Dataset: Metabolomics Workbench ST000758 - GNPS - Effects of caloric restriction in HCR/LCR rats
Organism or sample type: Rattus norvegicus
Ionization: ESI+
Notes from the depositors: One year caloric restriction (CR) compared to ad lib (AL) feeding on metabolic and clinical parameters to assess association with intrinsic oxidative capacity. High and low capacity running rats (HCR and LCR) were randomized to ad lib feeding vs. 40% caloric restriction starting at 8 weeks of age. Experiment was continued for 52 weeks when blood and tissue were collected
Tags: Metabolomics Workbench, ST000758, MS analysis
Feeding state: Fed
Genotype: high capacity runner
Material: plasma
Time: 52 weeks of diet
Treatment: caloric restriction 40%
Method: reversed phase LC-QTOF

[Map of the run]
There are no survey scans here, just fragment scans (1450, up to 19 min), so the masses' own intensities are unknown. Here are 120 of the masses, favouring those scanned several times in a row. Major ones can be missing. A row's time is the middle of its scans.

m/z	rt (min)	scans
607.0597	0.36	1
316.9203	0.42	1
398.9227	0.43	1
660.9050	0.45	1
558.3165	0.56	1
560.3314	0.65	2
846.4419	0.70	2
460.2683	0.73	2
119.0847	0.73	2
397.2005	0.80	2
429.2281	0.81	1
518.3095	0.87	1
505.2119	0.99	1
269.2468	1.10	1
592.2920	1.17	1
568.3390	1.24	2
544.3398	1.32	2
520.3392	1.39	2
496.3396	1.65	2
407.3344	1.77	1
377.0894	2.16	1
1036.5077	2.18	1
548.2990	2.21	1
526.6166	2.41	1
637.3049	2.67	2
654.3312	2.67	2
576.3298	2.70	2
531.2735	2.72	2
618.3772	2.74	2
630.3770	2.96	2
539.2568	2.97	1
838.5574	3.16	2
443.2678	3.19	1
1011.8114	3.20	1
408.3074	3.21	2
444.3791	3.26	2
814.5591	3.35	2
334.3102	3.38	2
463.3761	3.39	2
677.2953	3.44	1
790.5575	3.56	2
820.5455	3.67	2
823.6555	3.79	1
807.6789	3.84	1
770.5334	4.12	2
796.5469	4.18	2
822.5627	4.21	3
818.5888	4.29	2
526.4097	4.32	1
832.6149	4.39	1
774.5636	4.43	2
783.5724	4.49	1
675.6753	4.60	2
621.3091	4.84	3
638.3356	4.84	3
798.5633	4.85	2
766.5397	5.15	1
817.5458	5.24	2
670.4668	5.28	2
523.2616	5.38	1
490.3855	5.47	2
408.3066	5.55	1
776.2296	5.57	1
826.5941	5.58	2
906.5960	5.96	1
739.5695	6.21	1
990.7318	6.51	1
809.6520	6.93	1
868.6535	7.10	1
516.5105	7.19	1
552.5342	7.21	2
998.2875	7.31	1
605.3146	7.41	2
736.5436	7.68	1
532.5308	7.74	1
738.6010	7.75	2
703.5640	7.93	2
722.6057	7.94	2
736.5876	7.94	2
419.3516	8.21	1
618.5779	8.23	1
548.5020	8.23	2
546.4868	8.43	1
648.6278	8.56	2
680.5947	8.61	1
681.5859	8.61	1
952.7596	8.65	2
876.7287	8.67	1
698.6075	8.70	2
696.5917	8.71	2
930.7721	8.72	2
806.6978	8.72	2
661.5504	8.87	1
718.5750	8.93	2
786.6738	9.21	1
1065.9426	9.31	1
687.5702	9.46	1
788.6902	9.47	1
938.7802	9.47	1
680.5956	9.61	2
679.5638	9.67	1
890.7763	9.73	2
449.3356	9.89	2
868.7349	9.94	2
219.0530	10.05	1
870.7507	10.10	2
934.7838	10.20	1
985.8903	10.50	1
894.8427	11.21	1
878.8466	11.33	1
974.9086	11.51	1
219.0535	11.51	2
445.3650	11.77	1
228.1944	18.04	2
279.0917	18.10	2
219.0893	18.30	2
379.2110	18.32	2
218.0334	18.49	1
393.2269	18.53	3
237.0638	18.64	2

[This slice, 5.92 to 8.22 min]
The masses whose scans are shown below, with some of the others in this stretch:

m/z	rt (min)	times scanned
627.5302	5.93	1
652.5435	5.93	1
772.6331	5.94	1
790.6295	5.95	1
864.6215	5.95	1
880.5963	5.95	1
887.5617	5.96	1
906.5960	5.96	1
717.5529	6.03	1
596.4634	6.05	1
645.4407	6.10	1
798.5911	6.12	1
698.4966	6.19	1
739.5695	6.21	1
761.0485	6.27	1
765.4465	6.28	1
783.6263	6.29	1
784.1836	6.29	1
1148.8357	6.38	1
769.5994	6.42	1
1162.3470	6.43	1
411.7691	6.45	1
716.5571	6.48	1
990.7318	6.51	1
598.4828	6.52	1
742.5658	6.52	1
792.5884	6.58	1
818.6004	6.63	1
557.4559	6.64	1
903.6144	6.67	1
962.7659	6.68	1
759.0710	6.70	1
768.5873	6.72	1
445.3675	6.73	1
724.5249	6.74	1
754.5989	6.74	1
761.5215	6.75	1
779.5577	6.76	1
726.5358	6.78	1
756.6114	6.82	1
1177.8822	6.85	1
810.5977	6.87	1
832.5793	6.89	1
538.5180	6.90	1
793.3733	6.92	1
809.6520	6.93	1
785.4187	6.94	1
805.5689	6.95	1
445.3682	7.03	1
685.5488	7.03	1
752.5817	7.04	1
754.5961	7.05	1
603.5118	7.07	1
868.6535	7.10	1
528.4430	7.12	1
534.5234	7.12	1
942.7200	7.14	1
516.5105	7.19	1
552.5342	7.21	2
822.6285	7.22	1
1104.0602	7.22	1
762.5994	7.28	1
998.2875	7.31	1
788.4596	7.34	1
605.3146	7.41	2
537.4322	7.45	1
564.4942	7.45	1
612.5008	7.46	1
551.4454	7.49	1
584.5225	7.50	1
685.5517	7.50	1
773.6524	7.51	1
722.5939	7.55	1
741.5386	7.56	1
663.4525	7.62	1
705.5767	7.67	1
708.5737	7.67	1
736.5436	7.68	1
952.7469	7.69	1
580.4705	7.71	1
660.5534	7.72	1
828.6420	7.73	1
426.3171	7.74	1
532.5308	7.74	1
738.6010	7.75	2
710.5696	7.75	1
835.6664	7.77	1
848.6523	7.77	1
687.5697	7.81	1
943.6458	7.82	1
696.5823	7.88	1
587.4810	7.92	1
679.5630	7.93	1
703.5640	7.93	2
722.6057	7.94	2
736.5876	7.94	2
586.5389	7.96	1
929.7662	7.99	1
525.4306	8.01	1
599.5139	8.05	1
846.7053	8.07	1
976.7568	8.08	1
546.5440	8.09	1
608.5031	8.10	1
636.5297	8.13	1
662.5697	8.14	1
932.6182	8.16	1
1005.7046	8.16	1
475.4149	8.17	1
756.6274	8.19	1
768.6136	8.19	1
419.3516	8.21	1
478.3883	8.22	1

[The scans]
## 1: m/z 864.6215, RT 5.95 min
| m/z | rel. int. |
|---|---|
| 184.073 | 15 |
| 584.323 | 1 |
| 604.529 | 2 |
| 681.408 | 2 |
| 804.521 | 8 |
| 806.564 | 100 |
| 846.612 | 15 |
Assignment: Tentatively the lipid Hex2Cer 34:1;O2 (C46H87NO13, [M+H]+). What was isolated is the M+2 isotope of that ion. (p = 0.55)

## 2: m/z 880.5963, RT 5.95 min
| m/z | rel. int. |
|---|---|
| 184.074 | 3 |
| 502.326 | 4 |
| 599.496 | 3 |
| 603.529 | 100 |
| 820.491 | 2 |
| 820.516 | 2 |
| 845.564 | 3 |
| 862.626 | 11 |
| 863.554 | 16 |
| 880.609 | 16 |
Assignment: Ion C45H87NO13P+, likely [M+NH4]+ of C45H83O13P; structure open. (p = 0.97) Class: Glycerophospholipids.

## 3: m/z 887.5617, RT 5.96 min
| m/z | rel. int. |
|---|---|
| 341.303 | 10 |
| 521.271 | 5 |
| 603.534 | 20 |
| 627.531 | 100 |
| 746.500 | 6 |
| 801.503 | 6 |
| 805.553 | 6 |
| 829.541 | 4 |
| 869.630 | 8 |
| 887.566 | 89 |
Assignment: Ion formula C47H84O13P+; adduct and structure open. A better scan would help confirm this.

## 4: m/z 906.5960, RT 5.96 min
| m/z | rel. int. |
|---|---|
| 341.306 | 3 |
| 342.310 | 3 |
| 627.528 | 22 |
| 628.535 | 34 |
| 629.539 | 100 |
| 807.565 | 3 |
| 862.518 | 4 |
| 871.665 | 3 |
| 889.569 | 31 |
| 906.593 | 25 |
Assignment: Ion formula C47H87NO13P+; adduct and structure open. (p = 0.92) Class: Glycerophospholipids. What was isolated is the M+2 isotope of that ion.

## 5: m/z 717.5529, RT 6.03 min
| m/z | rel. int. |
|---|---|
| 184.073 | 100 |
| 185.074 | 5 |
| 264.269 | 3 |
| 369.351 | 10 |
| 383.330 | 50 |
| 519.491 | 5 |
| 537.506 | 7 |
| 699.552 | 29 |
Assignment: Best ion formula, uncertain: C39H78N2O7P+. (p = 0.72).
Peak assignments: 537.506 C38H65O+; 383.330 C27H43O+; 369.351 C27H45+; 184.073 C5H15NO4P+

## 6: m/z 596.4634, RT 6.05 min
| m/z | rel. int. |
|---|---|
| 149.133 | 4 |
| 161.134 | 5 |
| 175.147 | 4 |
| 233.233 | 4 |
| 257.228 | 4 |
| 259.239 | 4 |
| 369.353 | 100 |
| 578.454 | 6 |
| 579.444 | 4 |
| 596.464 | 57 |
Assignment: Best ion formula, uncertain: C38H62NO4+. A better scan would help confirm this. (p = 0.70).
Peak assignments: 596.464 precursor; 578.454 C38H60NO3+ loss of H2O; 369.353 C27H45+; 149.133 C11H17+

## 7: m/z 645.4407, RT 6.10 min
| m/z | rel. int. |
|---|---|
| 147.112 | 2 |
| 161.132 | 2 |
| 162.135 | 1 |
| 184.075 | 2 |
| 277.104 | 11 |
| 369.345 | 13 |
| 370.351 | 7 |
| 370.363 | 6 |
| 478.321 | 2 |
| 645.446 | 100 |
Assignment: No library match. No formula scored well. By mass alone: 161.132 C12H17+, 147.112 C6H15N2O2+.

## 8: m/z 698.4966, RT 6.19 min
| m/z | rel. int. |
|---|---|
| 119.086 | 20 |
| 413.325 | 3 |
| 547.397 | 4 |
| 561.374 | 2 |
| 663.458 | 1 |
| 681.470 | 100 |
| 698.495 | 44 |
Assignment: Best ion formula, uncertain: C42H68NO7+. (p = 0.58).
Candidates for C42H64O7 [M+NH4]+, with the chance of each: CCCCCCCCCCCCCCCCCC(=O)OCC(O)C1OC(c2ccc(C)c(C)c2)OC2COC(c3ccc(C)c(C)c3)OC21: 14%; other: 86%
Peak assignments: 698.495 precursor; 681.470 C42H65O7+ loss of NH3; 547.397 C33H55O6+ loss of C9H13NO; 119.086 C9H11+

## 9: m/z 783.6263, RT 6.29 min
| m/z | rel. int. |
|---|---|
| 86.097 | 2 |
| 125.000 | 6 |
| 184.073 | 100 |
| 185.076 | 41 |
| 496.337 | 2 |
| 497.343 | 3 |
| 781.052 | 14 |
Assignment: Tentatively the lipid SM 40:4;O2 (C45H85N2O6P, [M+H]+). What was isolated is the M+2 isotope of that ion. (p = 0.64)

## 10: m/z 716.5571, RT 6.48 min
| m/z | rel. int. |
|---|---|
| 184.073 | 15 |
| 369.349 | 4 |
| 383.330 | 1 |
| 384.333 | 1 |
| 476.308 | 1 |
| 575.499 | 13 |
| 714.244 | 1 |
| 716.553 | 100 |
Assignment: [M+H]+ of PC O-32:2, C40H78NO7P (rule-based lipid annotation).
Peak assignments: 716.553 precursor; 383.330 C27H43O+; 184.073 C5H15NO4P+

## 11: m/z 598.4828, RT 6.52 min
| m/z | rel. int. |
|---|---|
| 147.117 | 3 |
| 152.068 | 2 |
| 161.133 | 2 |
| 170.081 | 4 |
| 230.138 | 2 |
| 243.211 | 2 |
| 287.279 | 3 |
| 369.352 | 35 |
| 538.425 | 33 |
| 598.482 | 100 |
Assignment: Ion C38H64NO4+, likely [M+H]+ of C38H63NO4; structure open. (p = 0.81).
Peak assignments: 598.482 precursor; 538.425 C35H56NO3+ loss of C3H8O; 369.352 C27H45+; 243.211 C18H27+; 230.138 C11H20NO4+; 170.081 C8H12NO3+; 161.133 C12H17+; 147.117 C11H15+

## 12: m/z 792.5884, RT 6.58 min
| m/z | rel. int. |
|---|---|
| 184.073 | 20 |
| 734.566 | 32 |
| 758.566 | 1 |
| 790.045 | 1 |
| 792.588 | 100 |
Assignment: Best ion formula, uncertain: C46H83NO7P+. A better scan would help confirm this.

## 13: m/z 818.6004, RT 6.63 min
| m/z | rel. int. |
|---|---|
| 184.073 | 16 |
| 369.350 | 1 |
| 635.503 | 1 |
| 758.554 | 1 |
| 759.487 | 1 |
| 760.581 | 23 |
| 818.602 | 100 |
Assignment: ether phosphatidylcholine; PC O-40:7; C48H84NO7P; [M+H]+. Only the total of carbons and double bonds is known.
Peak assignments: 818.602 precursor; 760.581 C46H81O6P+•; 184.073 C5H15NO4P+

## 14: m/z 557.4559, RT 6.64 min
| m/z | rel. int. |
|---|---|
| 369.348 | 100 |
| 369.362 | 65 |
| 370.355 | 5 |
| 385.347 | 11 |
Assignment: Best ion formula, uncertain: C36H61O4+. Much of the strong signal is not assigned to this ion.

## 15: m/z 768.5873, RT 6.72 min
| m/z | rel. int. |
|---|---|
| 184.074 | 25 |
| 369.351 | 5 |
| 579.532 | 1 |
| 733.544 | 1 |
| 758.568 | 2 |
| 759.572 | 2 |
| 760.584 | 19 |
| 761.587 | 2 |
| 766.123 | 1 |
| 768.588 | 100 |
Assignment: Lipid: PC O-36:4 (C44H82NO7P, [M+H]+).
Peak assignments: 768.588 precursor; 369.351 C27H45+; 184.074 C5H15NO4P+

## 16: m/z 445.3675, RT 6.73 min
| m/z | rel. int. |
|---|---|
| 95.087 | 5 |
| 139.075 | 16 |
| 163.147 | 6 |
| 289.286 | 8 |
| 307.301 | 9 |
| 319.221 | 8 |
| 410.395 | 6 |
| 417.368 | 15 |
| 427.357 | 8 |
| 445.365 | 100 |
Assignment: Ion formula C29H49O3+; adduct and structure open.

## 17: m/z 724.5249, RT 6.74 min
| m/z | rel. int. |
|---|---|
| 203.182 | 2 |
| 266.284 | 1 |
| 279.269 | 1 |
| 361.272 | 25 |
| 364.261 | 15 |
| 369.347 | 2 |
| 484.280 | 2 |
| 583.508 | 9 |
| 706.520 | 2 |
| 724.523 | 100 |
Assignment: Level 3: C41H74NO7P | [M+H]+ | PE O-36:5 or isomer.
Peak assignments: 724.523 precursor; 583.508 C39H67O3+ loss of C2H8NO4P; 484.280 C25H43NO6P+; 361.272 C23H37O3+; 279.269 C19H35O+; 266.284 C18H36N+

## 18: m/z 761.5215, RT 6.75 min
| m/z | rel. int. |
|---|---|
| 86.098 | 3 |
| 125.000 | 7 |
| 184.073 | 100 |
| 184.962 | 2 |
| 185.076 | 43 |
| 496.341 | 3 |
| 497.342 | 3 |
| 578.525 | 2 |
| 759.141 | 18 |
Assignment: Probably SM 38:8;O3, C43H73N2O7P, as [M+H]+. (p = 0.74).
Peak assignments: 184.073 C5H15NO4P+; 125.000 C2H6O4P+

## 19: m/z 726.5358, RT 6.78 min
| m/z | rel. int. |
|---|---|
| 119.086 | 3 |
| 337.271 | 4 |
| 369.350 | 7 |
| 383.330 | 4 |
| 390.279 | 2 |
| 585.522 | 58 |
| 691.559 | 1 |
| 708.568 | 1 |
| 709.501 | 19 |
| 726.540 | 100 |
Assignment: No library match. No formula scored well. By mass alone: 119.086 C9H11+.

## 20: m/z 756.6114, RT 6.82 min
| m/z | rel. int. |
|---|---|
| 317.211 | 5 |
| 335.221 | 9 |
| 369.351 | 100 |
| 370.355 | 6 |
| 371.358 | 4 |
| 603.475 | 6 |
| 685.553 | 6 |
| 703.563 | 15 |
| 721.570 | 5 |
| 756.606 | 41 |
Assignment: [M+NH4]+ of C47H78O6; best candidate, uncertain: CCCCCC(O)C=CC1C(O)CC(O)C1CC(=O)CCCCC(=O)OC1CCC2(C)C(=CCC3C2CCC2(C)C(C(C)CCCC(C)C)CCC32)C1. (p = 0.56).
Candidates for C47H78O6 [M+NH4]+, with the chance of each: CCCCCC(O)C=CC1C(O)CC(O)C1CC(=O)CCCCC(=O)OC1CCC2(C)C(=CCC3C2CCC2(C)C(C(C)CCCC(C)C)CCC32)C1: 56%; CCCCCC(O)C=CC1OC(O)CC(O)C1CC=CCCCC(=O)OC1CCC2(C)C(=CCC3C2CCC2(C)C(C(C)CCCC(C)C)CCC32)C1: 25%; other: 19%
Peak assignments: 756.606 precursor; 703.563 C47H75O4+ loss of 2 H2O + NH3; 685.553 C47H73O3+; 369.351 C27H45+; 335.221 C20H31O4+; 317.211 C20H29O3+

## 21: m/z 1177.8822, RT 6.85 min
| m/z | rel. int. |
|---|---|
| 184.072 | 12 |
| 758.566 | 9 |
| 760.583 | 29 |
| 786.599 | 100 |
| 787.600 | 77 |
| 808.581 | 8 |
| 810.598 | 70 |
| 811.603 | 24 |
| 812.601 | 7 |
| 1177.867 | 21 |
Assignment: Best ion formula, uncertain: C76H118N2NaO6+. This ion alone may not settle the call. (p = 0.62).
Peak assignments: 808.581 C51H79NNaO5+

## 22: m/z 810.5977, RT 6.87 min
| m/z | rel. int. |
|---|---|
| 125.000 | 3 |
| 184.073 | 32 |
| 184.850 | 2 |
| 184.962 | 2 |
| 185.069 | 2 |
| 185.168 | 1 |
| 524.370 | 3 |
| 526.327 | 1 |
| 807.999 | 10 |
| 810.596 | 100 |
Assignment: Level 3: PC 38:4 | C46H84NO8P | [M+H]+.
Peak assignments: 810.596 precursor; 524.370 C26H55NO7P+; 184.073 C5H15NO4P+; 125.000 C2H6O4P+

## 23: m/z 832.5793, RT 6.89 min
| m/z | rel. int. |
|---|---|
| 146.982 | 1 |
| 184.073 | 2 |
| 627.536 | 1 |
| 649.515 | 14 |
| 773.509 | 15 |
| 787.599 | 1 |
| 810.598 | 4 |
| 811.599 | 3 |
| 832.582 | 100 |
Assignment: Comes out with scan 22, and the two masses fit one molecule, C46H84NO8P, as [M+H]+ there and [M+Na]+ here. So this ion is probably C46H84NNaO8P+.
Peak assignments: 832.582 precursor; 773.509 C43H75NaO8P+ loss of C3H9N; 627.536 C41H71O4+

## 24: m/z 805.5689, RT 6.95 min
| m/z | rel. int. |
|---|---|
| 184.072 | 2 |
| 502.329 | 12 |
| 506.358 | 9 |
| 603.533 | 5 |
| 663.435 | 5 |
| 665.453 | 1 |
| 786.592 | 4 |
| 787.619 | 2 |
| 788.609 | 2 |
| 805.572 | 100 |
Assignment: Best ion formula, uncertain: C42H82N2O10P+. This ion alone may not settle the call. (p = 0.72).
Peak assignments: 805.572 precursor; 665.453 C33H66N2O9P+ loss of C9H16O; 663.435 C33H64N2O9P+ loss of C9H18O; 506.358 C26H53NO6P+; 502.329 C26H49NO6P+; 184.072 C5H15NO4P+

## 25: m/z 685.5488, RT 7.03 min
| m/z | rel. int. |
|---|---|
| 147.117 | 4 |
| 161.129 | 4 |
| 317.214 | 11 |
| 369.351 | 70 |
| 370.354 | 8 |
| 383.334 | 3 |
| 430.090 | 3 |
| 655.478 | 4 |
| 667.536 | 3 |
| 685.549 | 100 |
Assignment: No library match. Candidate ion formulas, none certain: C40H74N2NaO5+ 0.08. By mass alone: 147.117 C11H15+.

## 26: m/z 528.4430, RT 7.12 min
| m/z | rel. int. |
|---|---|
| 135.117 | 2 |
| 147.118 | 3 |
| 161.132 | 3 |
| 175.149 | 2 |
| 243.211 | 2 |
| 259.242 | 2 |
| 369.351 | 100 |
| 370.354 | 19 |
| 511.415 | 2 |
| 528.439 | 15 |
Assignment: Best ion formula, uncertain: C34H58NO3+. (p = 0.54).
Peak assignments: 528.439 precursor; 369.351 C27H45+ loss of C7H13NO3

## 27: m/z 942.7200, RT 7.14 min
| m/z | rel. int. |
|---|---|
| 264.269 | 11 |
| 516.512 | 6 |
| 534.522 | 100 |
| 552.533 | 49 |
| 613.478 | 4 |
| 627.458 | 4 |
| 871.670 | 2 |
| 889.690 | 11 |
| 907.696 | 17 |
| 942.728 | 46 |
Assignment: Probably Hex2Cer 41:1;O2, C53H101NO13, as [M+H-H2O]+. (p = 0.76).
Peak assignments: 942.728 precursor; 552.533 C35H70NO3+; 534.522 C35H68NO2+; 516.512 C35H66NO+; 264.269 C18H34N+

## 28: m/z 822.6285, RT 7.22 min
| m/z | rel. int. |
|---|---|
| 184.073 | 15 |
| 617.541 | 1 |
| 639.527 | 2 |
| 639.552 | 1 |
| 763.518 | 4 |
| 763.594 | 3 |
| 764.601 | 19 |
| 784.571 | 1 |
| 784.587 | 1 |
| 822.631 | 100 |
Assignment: Best ion formula, uncertain: C48H87NO7P+. What was isolated is the M+2 isotope of that ion.

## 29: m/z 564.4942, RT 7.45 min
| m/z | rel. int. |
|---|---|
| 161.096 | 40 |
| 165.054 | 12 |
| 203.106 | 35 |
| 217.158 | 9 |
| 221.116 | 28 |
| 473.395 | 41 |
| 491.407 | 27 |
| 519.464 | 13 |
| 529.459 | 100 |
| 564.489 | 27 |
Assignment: Ion C35H66NO4+, likely [M+NH4]+ of C35H62O4; structure open. (p = 0.99). Class: Fatty Acyls.
Candidates for C35H62O4 [M+NH4]+, with the chance of each: CCCCCCCCCCCCCCCCCCOC(=O)CC(O)c1cc(C(C)(C)C)c(O)c(C(C)(C)C)c1: 32%; CCCCCCCCCCCCCCCCCCOC(=O)C(CO)c1cc(C(C)(C)C)c(O)c(C(C)(C)C)c1: 4%; CCCCCCCCCCCCCCCCCCOC(=O)C(O)Cc1cc(C(C)(C)C)c(O)c(C(C)(C)C)c1: 4%; CCCCCCCCCCCCCCCCCCOC(=O)CCc1cc(C(C)(C)C)c(OO)c(C(C)(C)C)c1: 4%; other: 56%
Peak assignments: 529.459 C35H61O3+ loss of H2O + NH3; 519.464 C33H61NO3+•; 491.407 C31H55O4+ loss of C4H11N; 217.158 C15H21O+; 203.106 C13H15O2+; 165.054 C9H9O3+; 161.096 C11H13O+

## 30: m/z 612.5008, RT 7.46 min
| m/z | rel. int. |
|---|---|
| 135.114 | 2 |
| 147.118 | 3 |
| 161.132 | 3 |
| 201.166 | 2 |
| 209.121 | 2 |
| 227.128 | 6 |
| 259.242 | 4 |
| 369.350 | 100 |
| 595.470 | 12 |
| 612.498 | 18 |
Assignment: Best ion formula, uncertain: C39H66NO4+. (p = 0.70). Class: Steroids and steroid derivatives.
Peak assignments: 612.498 precursor; 595.470 C39H63O4+ loss of NH3; 369.350 C27H45+; 259.242 C19H31+; 227.128 C12H19O4+

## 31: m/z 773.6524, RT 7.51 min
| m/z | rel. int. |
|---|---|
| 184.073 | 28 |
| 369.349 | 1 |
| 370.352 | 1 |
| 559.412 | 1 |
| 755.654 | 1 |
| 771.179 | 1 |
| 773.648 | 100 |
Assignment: sphingomyelin; SM 39:1;O2; C44H89N2O6P; [M+H]+.
Peak assignments: 773.648 precursor; 369.349 C22H45N2O2+; 184.073 C5H15NO4P+

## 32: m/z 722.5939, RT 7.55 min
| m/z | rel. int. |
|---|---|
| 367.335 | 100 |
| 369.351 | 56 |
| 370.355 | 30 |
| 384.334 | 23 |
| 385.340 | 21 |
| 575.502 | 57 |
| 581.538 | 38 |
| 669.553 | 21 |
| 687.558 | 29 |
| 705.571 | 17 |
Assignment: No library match. No formula scored well. Mass differences fit NH3 to 705.571, H2O + NH3 to 687.558.

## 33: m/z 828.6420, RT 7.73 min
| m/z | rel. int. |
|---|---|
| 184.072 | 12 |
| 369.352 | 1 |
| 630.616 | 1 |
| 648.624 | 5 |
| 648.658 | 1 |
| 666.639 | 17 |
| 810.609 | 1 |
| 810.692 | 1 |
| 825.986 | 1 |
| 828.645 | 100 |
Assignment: Formula only (level 4): ion C47H91NO8P+; adduct uncertain.
Peak assignments: 828.645 precursor; 666.639 C42H84NO4+ loss of C5H7O4P; 630.616 C42H80NO2+ loss of C5H11O6P; 369.352 C27H45+; 184.072 C5H15NO4P+

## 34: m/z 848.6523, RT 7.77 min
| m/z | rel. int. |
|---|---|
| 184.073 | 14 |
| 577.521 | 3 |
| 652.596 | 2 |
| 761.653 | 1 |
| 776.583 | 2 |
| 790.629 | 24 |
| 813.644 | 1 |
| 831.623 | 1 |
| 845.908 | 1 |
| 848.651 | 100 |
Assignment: [M+H]+ of PC O-42:6, C50H90NO7P (rule-based lipid annotation).
Peak assignments: 848.651 precursor; 184.073 C5H15NO4P+

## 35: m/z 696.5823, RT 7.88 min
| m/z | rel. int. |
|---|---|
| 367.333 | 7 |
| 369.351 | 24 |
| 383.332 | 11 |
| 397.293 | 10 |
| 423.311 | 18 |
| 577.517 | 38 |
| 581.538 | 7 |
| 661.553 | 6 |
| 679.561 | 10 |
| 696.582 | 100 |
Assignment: Best ion formula, uncertain: C45H76NO4+. What was isolated is the M+2 isotope of that ion. (p = 0.52)

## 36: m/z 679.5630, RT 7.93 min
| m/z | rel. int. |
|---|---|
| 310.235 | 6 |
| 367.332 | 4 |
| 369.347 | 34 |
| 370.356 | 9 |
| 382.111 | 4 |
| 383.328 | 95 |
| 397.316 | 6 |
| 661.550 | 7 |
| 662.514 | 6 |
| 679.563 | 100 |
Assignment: Best ion formula, uncertain: C45H75O4+. A better scan would help confirm this.

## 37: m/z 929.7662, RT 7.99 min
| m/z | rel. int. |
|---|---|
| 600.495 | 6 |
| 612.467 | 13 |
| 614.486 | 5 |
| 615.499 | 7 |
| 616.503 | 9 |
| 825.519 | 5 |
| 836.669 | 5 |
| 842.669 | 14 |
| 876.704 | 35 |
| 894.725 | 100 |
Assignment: Best ion formula, uncertain: C57H102NO8+. What was isolated is the M+1 isotope of that ion.

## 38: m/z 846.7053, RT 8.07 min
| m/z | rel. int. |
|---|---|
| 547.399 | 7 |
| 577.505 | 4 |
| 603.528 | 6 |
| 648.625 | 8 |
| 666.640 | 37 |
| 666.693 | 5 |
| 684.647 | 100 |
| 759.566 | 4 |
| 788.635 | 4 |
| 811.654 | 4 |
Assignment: Ion C48H96NO10+, likely [M+H]+ of C48H95NO10; structure open. (p = 0.95). Class: Sphingolipids.
Peak assignments: 684.647 C42H86NO5+ loss of C6H10O5; 666.693 C47H88N+; 666.640 C42H84NO4+ loss of C6H12O6; 648.625 C42H82NO3+ loss of C6H14O7; 577.505 C33H69O7+

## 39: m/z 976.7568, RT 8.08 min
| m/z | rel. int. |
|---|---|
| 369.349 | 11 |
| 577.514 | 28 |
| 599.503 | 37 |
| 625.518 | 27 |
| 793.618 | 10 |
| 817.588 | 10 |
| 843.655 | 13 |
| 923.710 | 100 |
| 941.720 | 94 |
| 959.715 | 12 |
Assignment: Probably Hex2Cer 42:1;O2, C54H103NO13, as [M+H]+. What was isolated is the M+2 isotope of that ion. (p = 0.73)

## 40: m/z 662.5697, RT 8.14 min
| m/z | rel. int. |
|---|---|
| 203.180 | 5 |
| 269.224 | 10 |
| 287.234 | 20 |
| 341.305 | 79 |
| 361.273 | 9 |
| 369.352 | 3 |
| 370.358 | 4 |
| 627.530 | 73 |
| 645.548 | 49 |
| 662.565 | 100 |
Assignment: [M+NH4]+ of DG 18:0_20:4, C41H72O5 (rule-based lipid annotation).
Peak assignments: 662.565 precursor; 645.548 C41H73O5+ loss of NH3; 369.352 C27H45+; 361.273 C23H37O3+; 341.305 C21H41O3+; 203.180 C15H23+

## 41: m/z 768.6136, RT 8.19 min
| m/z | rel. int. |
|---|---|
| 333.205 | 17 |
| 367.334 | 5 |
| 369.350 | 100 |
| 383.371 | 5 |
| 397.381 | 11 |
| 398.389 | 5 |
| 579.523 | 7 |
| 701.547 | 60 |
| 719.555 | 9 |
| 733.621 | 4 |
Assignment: Ion C48H82NO6+, likely [M+NH4]+ of C48H78O6; structure open. (p = 0.71).
Peak assignments: 701.547 C47H73O4+; 397.381 C29H49+; 369.350 C27H45+; 333.205 C20H29O4+

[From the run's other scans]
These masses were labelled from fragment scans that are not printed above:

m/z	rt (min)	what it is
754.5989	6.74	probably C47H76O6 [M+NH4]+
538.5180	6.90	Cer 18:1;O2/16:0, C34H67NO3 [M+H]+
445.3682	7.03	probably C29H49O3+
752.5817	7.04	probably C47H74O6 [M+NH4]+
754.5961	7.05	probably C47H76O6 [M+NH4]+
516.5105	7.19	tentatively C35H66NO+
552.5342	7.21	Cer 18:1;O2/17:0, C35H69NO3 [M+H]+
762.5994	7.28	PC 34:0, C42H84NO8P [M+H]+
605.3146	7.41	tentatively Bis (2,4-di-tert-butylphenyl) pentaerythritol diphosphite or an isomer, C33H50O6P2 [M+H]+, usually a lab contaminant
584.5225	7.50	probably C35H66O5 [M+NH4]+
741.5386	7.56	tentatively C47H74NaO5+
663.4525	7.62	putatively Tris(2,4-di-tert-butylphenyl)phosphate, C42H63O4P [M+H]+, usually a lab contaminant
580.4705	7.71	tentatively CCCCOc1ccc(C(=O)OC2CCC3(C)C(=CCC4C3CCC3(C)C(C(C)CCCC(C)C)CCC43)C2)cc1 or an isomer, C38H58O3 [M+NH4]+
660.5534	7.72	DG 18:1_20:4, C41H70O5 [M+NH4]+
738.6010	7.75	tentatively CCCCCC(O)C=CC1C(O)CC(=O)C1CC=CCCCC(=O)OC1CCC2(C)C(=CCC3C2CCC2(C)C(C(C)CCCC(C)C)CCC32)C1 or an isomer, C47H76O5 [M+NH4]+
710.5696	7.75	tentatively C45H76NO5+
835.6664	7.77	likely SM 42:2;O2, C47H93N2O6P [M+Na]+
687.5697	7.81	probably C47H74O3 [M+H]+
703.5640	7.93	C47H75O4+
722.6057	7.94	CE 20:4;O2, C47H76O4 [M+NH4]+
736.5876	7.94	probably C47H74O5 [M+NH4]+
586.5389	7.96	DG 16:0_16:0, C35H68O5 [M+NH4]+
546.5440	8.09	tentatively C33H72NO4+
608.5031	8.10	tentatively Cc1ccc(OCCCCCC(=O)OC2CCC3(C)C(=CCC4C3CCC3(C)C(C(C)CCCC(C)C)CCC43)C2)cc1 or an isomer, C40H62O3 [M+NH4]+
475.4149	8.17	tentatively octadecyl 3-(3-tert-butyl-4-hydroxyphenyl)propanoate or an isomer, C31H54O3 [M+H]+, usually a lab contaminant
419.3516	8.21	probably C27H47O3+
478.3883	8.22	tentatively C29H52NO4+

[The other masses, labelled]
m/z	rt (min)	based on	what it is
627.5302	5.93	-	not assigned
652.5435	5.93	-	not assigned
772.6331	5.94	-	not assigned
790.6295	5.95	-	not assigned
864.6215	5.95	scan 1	perhaps an isotope peak of C46H88NO13+
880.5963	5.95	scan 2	probably C45H83O13P [M+NH4]+
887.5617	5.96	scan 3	probably C47H84O13P+
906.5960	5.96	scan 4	perhaps an isotope peak of C47H87NO13P+
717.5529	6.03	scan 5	tentatively C39H78N2O7P+
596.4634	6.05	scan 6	tentatively C38H62NO4+
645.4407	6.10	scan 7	not assigned
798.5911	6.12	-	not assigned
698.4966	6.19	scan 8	tentatively C42H68NO7+
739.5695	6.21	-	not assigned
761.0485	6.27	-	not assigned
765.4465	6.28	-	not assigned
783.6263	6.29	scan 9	perhaps an isotope peak of C45H86N2O6P+
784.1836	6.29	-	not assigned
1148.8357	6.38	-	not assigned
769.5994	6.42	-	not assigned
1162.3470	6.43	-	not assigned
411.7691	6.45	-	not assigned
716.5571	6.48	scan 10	PC O-32:2, C40H78NO7P [M+H]+
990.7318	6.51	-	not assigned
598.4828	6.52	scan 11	probably C38H63NO4 [M+H]+
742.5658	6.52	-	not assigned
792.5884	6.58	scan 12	tentatively C46H83NO7P+
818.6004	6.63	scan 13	PC O-40:7, C48H84NO7P [M+H]+
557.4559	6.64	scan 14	tentatively C36H61O4+ (the spectrum may be mixed)
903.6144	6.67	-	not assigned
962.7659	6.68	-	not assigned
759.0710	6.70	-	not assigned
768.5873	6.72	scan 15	PC O-36:4, C44H82NO7P [M+H]+
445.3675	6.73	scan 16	probably C29H49O3+
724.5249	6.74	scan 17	tentatively PE O-36:5 or an isomer, C41H74NO7P [M+H]+
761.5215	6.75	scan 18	likely SM 38:8;O3, C43H73N2O7P [M+H]+
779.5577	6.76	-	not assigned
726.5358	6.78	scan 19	not assigned
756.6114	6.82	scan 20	tentatively CCCCCC(O)C=CC1C(O)CC(O)C1CC(=O)CCCCC(=O)OC1CCC2(C)C(=CCC3C2CCC2(C)C(C(C)CCCC(C)C)CCC32)C1, C47H78O6 [M+NH4]+
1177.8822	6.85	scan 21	tentatively C76H118N2NaO6+
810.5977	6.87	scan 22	PC 38:4, C46H84NO8P [M+H]+
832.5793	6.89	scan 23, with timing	probably [M+Na]+ of the molecule that gives 810.5977 (PC 38:4)
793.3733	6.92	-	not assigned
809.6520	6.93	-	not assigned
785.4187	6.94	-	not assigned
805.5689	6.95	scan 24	tentatively C42H82N2O10P+
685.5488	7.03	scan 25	not assigned
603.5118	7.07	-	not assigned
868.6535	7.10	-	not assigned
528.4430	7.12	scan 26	tentatively C34H58NO3+
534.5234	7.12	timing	probably [M+H-H2O]+ of the molecule that gives 552.5342 (Cer 18:1;O2/17:0)
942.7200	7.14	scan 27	likely Hex2Cer 41:1;O2, C53H101NO13 [M+H-H2O]+
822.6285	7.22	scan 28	perhaps an isotope peak of C48H87NO7P+
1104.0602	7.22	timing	probably [2M+H]+ of the molecule that gives 552.5342 (Cer 18:1;O2/17:0)
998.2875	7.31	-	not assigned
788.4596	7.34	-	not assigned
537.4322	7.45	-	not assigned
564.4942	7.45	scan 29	probably C35H62O4 [M+NH4]+
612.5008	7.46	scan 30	tentatively C39H66NO4+
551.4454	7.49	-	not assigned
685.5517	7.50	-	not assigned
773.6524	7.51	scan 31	SM 39:1;O2, C44H89N2O6P [M+H]+
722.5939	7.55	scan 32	not assigned
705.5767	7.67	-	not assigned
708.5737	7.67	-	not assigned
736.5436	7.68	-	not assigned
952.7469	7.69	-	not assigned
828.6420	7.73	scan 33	C47H91NO8P+
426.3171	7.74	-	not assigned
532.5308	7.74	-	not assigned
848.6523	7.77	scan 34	PC O-42:6, C50H90NO7P [M+H]+
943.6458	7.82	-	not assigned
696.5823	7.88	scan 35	perhaps an isotope peak of C45H76NO4+
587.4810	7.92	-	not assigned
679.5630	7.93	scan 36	tentatively C45H75O4+
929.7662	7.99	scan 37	perhaps an isotope peak of C57H102NO8+
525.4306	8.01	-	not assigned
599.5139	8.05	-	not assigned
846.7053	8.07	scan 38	probably C48H95NO10 [M+H]+
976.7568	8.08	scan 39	perhaps an isotope peak of C54H104NO13+
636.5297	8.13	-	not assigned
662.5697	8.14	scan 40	DG 18:0_20:4, C41H72O5 [M+NH4]+
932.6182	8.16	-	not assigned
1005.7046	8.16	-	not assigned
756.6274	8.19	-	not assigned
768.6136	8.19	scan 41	probably C48H78O6 [M+NH4]+

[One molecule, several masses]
- At 6.87 min, 2 masses probably come from one molecule, PC 38:4 (C46H84NO8P): 810.5977 [M+H]+ and 832.5793 [M+Na]+.
- At 7.21 min, 3 masses probably come from one molecule, Cer 18:1;O2/17:0 (C35H69NO3): 552.5342 [M+H]+, 534.5234 [M+H-H2O]+ and 1104.0602 [2M+H]+.